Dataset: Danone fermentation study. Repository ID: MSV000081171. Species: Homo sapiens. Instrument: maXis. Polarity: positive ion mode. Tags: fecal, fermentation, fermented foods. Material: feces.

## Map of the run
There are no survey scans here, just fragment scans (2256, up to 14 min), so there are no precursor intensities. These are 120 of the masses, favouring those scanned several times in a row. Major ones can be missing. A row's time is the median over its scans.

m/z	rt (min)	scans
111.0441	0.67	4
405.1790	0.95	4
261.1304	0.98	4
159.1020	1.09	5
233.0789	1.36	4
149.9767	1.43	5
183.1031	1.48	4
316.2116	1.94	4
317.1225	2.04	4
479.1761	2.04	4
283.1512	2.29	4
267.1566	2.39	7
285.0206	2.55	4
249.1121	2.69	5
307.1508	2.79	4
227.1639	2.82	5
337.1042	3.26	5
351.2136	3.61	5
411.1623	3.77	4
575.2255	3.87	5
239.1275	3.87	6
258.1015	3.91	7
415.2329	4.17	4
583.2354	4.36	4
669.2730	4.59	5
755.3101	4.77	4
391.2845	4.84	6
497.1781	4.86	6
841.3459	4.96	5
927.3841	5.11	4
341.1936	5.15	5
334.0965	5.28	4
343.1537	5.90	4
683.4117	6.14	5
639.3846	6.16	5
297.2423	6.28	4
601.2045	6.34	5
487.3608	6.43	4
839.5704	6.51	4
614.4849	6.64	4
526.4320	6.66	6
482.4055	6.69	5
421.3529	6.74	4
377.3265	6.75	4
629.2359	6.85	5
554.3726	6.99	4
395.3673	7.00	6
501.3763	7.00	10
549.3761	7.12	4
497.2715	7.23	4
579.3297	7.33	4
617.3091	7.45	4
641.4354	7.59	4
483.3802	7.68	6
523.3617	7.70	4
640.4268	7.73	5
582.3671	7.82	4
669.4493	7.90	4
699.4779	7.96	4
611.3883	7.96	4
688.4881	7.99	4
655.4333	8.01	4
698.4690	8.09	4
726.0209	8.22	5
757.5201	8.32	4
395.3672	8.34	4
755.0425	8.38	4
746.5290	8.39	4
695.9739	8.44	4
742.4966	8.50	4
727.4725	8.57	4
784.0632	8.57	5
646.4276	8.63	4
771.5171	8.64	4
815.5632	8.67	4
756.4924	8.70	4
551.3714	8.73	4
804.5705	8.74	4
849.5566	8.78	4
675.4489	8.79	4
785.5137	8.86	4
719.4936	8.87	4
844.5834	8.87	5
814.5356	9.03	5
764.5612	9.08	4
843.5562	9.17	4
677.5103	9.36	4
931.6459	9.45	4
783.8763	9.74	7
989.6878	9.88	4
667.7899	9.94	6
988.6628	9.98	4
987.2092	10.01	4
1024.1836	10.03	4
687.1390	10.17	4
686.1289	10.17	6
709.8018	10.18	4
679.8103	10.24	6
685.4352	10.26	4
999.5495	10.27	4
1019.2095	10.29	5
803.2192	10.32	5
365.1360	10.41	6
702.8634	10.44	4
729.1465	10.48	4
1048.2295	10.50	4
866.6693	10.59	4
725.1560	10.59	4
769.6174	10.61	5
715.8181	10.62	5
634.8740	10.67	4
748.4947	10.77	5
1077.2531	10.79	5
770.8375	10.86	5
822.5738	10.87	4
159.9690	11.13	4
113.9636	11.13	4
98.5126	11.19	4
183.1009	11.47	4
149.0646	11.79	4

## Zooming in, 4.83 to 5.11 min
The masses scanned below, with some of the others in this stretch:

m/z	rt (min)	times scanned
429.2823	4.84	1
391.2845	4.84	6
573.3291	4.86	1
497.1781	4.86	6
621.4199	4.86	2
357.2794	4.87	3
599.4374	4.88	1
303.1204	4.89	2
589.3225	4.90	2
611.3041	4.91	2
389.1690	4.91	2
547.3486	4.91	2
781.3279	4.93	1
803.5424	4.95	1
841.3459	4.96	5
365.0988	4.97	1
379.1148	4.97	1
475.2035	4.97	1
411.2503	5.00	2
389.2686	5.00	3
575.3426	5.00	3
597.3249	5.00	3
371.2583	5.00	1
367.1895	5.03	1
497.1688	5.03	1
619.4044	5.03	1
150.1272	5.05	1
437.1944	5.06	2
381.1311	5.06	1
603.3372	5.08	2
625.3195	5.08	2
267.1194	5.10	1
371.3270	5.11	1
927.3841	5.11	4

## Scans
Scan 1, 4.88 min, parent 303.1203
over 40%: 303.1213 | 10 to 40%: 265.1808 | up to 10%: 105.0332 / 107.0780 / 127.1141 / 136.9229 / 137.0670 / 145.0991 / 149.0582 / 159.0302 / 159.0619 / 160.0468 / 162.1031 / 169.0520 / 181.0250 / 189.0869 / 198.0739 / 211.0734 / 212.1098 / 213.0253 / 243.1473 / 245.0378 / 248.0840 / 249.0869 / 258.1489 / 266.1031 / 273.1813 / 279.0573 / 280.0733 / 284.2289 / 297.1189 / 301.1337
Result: Ion formula probably C15H20NaO5+. A better scan would help confirm this.

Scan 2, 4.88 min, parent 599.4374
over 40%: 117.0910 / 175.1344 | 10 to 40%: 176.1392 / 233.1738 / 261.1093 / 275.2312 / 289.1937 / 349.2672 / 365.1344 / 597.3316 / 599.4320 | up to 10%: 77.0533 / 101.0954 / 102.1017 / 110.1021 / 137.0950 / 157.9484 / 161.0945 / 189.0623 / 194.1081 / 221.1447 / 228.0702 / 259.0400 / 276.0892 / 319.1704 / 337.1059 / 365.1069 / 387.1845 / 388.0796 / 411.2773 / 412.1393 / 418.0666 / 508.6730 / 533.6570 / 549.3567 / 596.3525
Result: Tentatively PPG (10), CC(O)COC(C)COC(C)COC(C)COC(C)COC(C)COC(C)COC(C)COC(C)COC(C)CO (C30H62O11, [M+H]+).

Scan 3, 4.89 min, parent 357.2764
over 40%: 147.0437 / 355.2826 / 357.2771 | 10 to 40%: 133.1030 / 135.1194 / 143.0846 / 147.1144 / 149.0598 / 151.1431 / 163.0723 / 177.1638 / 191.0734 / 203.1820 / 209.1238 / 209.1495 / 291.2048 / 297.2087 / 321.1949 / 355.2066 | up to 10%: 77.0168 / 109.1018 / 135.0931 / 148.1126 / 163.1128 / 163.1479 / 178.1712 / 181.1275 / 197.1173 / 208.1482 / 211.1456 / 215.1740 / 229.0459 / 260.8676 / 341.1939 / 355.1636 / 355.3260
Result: Ion formula C24H37O2+; adduct and structure open. A better scan would help confirm this. Some main peaks are unassigned, so the spectrum may be mixed.

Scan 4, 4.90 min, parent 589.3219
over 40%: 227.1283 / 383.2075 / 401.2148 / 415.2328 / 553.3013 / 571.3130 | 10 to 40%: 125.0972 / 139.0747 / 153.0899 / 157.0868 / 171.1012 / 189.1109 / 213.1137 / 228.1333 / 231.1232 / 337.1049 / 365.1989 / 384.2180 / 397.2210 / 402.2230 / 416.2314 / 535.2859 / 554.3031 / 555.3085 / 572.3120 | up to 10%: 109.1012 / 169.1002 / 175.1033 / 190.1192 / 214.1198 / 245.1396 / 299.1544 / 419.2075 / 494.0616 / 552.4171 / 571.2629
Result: Ion formula probably C29H49O12+.
Peak formulas, by exact mass: 571.3130 C29H47O11+ loss of H2O | 553.3013 C29H45O10+ loss of 2 H2O | 415.2328 C21H35O8+ | 402.2230 C20H34O8+• | 401.2148 C20H33O8+ | 397.2210 C21H33O7+ | 383.2075 C20H31O7+ | 231.1232 C11H19O5+ | 227.1283 C12H19O4+ | 189.1109 C9H17O4+ | 171.1012 C9H15O3+ | 169.1002 C13H13+ | 153.0899 C9H13O2+ | 139.0747 C8H11O2+ | 109.1012 C8H13+

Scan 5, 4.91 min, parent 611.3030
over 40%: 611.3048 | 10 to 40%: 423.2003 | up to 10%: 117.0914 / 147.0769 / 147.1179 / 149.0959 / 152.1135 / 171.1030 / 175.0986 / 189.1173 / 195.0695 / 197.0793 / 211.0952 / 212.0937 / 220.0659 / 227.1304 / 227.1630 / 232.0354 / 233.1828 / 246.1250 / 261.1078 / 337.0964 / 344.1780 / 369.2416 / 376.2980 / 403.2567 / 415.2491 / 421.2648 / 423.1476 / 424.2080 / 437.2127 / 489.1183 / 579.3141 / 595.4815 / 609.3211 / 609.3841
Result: Ion formula probably C29H48NaO12+.
Peak formulas, by exact mass: 611.3048 C29H48NaO12+ (precursor) | 437.2127 C21H34NaO8+ | 376.2980 C24H40O3+• | 369.2416 C22H34NaO3+ | 261.1078 C13H18NaO4+ | 246.1250 C15H18O3+• | 232.0354 C12H8O5+• | 227.1630 C13H23O3+ | 211.0952 C11H15O4+ | 197.0793 C8H14NaO4+ | 149.0959 C10H13O+ | 147.0769 C8H12NaO+ | 117.0914 C6H13O2+

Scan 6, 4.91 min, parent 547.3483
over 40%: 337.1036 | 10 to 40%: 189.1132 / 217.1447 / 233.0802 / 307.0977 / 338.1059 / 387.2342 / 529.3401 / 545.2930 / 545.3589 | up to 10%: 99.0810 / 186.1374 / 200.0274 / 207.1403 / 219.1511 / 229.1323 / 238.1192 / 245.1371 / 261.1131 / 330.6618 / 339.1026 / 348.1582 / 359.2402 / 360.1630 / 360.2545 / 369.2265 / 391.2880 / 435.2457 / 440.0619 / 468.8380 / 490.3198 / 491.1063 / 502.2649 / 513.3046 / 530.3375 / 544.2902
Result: Ion formula probably C28H51O10+. A better scan would help confirm this. Some main peaks are unassigned, so the spectrum may be mixed.

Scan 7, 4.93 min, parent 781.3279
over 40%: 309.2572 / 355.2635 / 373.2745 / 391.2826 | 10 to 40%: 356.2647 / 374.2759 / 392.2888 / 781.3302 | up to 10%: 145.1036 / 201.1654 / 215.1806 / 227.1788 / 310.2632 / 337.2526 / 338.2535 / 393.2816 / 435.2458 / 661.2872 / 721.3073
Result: Ion formula probably C36H54NaO17+. A better scan would help confirm this.
Peak formulas, by exact mass: 781.3302 C36H54NaO17+ (precursor) | 373.2745 C24H37O3+ | 355.2635 C24H35O2+ | 337.2526 C24H33O+ | 309.2572 C23H33+

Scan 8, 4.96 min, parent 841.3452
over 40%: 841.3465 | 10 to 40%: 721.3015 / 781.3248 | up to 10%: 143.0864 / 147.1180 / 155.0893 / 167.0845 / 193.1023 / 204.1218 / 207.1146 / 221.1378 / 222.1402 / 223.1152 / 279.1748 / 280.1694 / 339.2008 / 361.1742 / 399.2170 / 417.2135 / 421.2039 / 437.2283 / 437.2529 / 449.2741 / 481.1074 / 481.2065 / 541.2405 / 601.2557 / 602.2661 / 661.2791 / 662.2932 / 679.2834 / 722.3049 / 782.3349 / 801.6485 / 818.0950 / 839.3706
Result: Ion formula probably C38H58NaO19+. A better scan would help confirm this.
Peak formulas, by exact mass: 841.3465 C38H58NaO19+ (precursor) | 781.3248 C36H54NaO17+ loss of C2H4O2 | 679.2834 C30H47O17+ | 661.2791 C32H46NaO13+ | 601.2557 C21H45O19+ | 541.2405 C28H38NaO9+ | 417.2135 C20H33O9+ | 399.2170 C24H31O5+ | 339.2008 C15H31O8+ | 279.1748 C20H23O+ | 221.1378 C10H21O5+ | 167.0845 C13H11+

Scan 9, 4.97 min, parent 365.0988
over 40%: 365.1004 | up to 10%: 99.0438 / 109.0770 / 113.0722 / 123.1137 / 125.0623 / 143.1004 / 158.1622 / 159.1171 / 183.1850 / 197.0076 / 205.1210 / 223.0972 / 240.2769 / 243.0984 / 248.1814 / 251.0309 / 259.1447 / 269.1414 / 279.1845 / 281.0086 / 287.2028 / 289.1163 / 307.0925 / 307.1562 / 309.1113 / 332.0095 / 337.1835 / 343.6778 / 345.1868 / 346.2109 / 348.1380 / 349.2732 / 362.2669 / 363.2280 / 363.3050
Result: Ion formula probably C19H18NaO6+.

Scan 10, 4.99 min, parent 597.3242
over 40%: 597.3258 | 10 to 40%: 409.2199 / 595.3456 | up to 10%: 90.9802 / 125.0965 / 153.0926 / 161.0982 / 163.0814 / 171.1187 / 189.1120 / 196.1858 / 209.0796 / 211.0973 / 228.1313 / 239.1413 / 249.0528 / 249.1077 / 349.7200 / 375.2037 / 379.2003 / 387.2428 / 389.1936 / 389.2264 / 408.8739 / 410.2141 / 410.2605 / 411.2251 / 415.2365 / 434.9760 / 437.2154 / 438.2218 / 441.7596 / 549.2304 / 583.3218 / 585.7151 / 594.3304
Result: Ion formula probably C29H50NaO11+.
Peak formulas, by exact mass: 597.3258 C29H50NaO11+ (precursor) | 438.2218 C21H35NaO8+• | 437.2154 C21H34NaO8+ | 389.1936 C20H30NaO6+ | 239.1413 C15H20NaO+ | 211.0973 C11H15O4+ | 209.0796 C11H13O4+ | 189.1120 C9H17O4+ | 125.0965 C8H13O+

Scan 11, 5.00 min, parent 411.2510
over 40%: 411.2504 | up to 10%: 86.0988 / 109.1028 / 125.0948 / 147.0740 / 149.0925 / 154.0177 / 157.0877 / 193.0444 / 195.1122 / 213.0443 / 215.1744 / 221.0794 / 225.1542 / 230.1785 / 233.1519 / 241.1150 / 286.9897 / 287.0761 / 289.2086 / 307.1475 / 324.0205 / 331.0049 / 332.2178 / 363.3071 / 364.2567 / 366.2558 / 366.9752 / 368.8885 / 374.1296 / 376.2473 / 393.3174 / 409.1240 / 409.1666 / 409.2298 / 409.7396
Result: Ion formula probably C24H36NaO4+. A better scan would help confirm this.

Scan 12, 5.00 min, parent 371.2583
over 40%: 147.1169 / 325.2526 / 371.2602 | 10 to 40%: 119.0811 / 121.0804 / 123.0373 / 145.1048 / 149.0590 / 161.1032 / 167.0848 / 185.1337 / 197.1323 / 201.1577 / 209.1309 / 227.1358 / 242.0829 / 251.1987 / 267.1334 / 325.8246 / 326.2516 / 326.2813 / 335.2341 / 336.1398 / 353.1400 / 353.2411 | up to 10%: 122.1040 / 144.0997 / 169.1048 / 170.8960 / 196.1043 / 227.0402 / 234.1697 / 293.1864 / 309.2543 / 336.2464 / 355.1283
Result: Losses from the precursor: CH2O2 to 325.2526. Fragments with one fitting formula: 147.1169 C11H15+, 119.0811 C4H11N2O2+.

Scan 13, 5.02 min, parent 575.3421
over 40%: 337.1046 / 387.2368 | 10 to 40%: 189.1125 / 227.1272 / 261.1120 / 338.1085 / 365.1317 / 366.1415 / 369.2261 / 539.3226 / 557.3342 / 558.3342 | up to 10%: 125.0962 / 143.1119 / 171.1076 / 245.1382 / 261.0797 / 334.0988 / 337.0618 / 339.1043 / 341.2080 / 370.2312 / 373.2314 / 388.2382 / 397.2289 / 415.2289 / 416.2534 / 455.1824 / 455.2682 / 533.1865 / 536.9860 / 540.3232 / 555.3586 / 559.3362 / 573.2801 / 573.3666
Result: Ion formula probably C29H51O11+.
Peak formulas, by exact mass: 557.3342 C29H49O10+ loss of H2O | 539.3226 C29H47O9+ loss of 2 H2O | 387.2368 C20H35O7+ | 369.2261 C20H33O6+ | 261.1120 C15H17O4+ | 245.1382 C12H21O5+ | 227.1272 C12H19O4+ | 189.1125 C9H17O4+ | 125.0962 C8H13O+

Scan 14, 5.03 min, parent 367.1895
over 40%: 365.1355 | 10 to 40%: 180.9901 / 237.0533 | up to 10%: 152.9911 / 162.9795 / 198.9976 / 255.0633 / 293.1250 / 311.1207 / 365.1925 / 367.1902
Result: Ion formula probably C16H32O7P+. A better scan would help confirm this. Some main peaks are unassigned, so the spectrum may be mixed.

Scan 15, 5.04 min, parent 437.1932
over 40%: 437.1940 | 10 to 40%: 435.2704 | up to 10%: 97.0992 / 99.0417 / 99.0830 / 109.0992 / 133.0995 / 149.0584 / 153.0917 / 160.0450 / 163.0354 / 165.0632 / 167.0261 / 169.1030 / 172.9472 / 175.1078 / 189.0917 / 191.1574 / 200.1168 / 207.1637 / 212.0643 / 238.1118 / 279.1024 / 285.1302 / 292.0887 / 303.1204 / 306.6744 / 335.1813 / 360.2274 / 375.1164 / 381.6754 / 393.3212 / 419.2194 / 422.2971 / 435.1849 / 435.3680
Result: Ion formula probably C24H30NaO6+.

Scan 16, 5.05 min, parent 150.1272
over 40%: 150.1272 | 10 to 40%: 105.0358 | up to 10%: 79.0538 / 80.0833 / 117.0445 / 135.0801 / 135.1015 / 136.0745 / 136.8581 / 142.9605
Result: Ion formula C10H16N+; adduct and structure open. A better scan would help confirm this.

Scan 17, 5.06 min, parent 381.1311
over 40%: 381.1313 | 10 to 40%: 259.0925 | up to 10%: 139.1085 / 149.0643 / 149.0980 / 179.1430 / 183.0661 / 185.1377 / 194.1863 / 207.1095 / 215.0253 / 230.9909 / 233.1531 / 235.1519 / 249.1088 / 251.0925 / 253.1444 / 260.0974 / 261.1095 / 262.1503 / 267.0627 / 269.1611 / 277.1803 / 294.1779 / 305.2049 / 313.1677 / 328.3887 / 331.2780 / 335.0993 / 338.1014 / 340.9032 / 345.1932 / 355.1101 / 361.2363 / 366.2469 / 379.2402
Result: Ion formula probably C20H22NaO6+.

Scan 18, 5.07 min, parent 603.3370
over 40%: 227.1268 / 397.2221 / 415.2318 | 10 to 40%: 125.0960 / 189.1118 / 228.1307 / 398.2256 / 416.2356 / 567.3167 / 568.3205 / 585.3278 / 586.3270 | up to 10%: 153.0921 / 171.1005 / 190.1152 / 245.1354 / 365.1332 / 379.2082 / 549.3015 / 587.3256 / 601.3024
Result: Ion formula probably C30H51O12+.
Peak formulas, by exact mass: 585.3278 C30H49O11+ loss of H2O | 567.3167 C30H47O10+ loss of 2 H2O | 415.2318 C21H35O8+ | 397.2221 C21H33O7+ | 227.1268 C12H19O4+ | 189.1118 C9H17O4+ | 171.1005 C9H15O3+ | 125.0960 C8H13O+

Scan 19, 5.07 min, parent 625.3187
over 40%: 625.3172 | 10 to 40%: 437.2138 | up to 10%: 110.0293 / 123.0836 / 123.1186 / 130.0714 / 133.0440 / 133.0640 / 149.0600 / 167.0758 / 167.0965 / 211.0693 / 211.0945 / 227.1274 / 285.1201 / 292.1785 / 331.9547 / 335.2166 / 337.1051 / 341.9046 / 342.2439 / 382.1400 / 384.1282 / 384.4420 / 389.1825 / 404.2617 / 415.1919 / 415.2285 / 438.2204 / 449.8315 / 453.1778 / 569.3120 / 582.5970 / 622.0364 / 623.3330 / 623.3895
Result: Ion formula probably C30H50NaO12+.
Possible structures for C30H50O12 [M+Na]+ (probability): 0.20 CC(CC(=O)O)OC1OC(COC(=O)C(C)(C)C)C(OC(=O)C(C)(C)C)C(OC(=O)C(C)(C)C)C1OC(=O)C(C)(C)C | 0.80 not listed
Peak formulas, by exact mass: 625.3172 C30H50NaO12+ (precursor) | 438.2204 C21H35NaO8+• | 437.2138 C21H34NaO8+ | 415.2285 C19H36NaO8+ | 227.1274 C12H19O4+ | 211.0945 C9H16NaO4+ | 149.0600 C9H9O2+ | 133.0640 C9H9O+

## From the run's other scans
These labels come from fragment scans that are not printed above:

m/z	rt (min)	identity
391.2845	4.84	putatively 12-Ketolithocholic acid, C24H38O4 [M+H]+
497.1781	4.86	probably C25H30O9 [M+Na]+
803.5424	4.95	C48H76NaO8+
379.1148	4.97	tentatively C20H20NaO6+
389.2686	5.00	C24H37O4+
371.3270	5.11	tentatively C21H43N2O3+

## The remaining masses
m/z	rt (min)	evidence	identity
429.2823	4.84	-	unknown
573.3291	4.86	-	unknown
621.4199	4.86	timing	probably [M+Na]+ of the molecule that gives 599.4374 (tentatively PPG (10)), usually a lab contaminant
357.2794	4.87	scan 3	probably C24H37O2+ (the spectrum may be mixed)
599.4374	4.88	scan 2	tentatively PPG (10), C30H62O11 [M+H]+, usually a lab contaminant
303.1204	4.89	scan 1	tentatively C15H20NaO5+
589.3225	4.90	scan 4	tentatively C29H49O12+
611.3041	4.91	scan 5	tentatively C29H48NaO12+
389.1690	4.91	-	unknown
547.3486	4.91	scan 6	tentatively C28H51O10+ (the spectrum may be mixed)
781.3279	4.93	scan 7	tentatively C36H54NaO17+
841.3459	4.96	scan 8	tentatively C38H58NaO19+
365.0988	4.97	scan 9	tentatively C19H18NaO6+
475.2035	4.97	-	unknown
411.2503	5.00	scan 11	tentatively C24H36NaO4+
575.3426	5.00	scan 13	tentatively C29H51O11+
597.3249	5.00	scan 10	tentatively C29H50NaO11+
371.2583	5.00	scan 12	unknown
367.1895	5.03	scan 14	tentatively C16H32O7P+ (the spectrum may be mixed)
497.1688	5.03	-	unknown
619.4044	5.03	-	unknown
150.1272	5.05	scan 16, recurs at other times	probably C10H16N+ (perhaps background, or a peak's tail)
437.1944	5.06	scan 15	tentatively C24H30NaO6+
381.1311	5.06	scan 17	tentatively C20H22NaO6+
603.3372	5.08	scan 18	tentatively C30H51O12+
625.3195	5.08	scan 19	tentatively C30H50NaO12+
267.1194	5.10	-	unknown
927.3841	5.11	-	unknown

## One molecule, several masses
- At 4.88 min, 2 masses probably come from one molecule, tentatively PPG (10) (C30H62O11), usually a lab contaminant: 599.4374 [M+H]+ and 621.4199 [M+Na]+.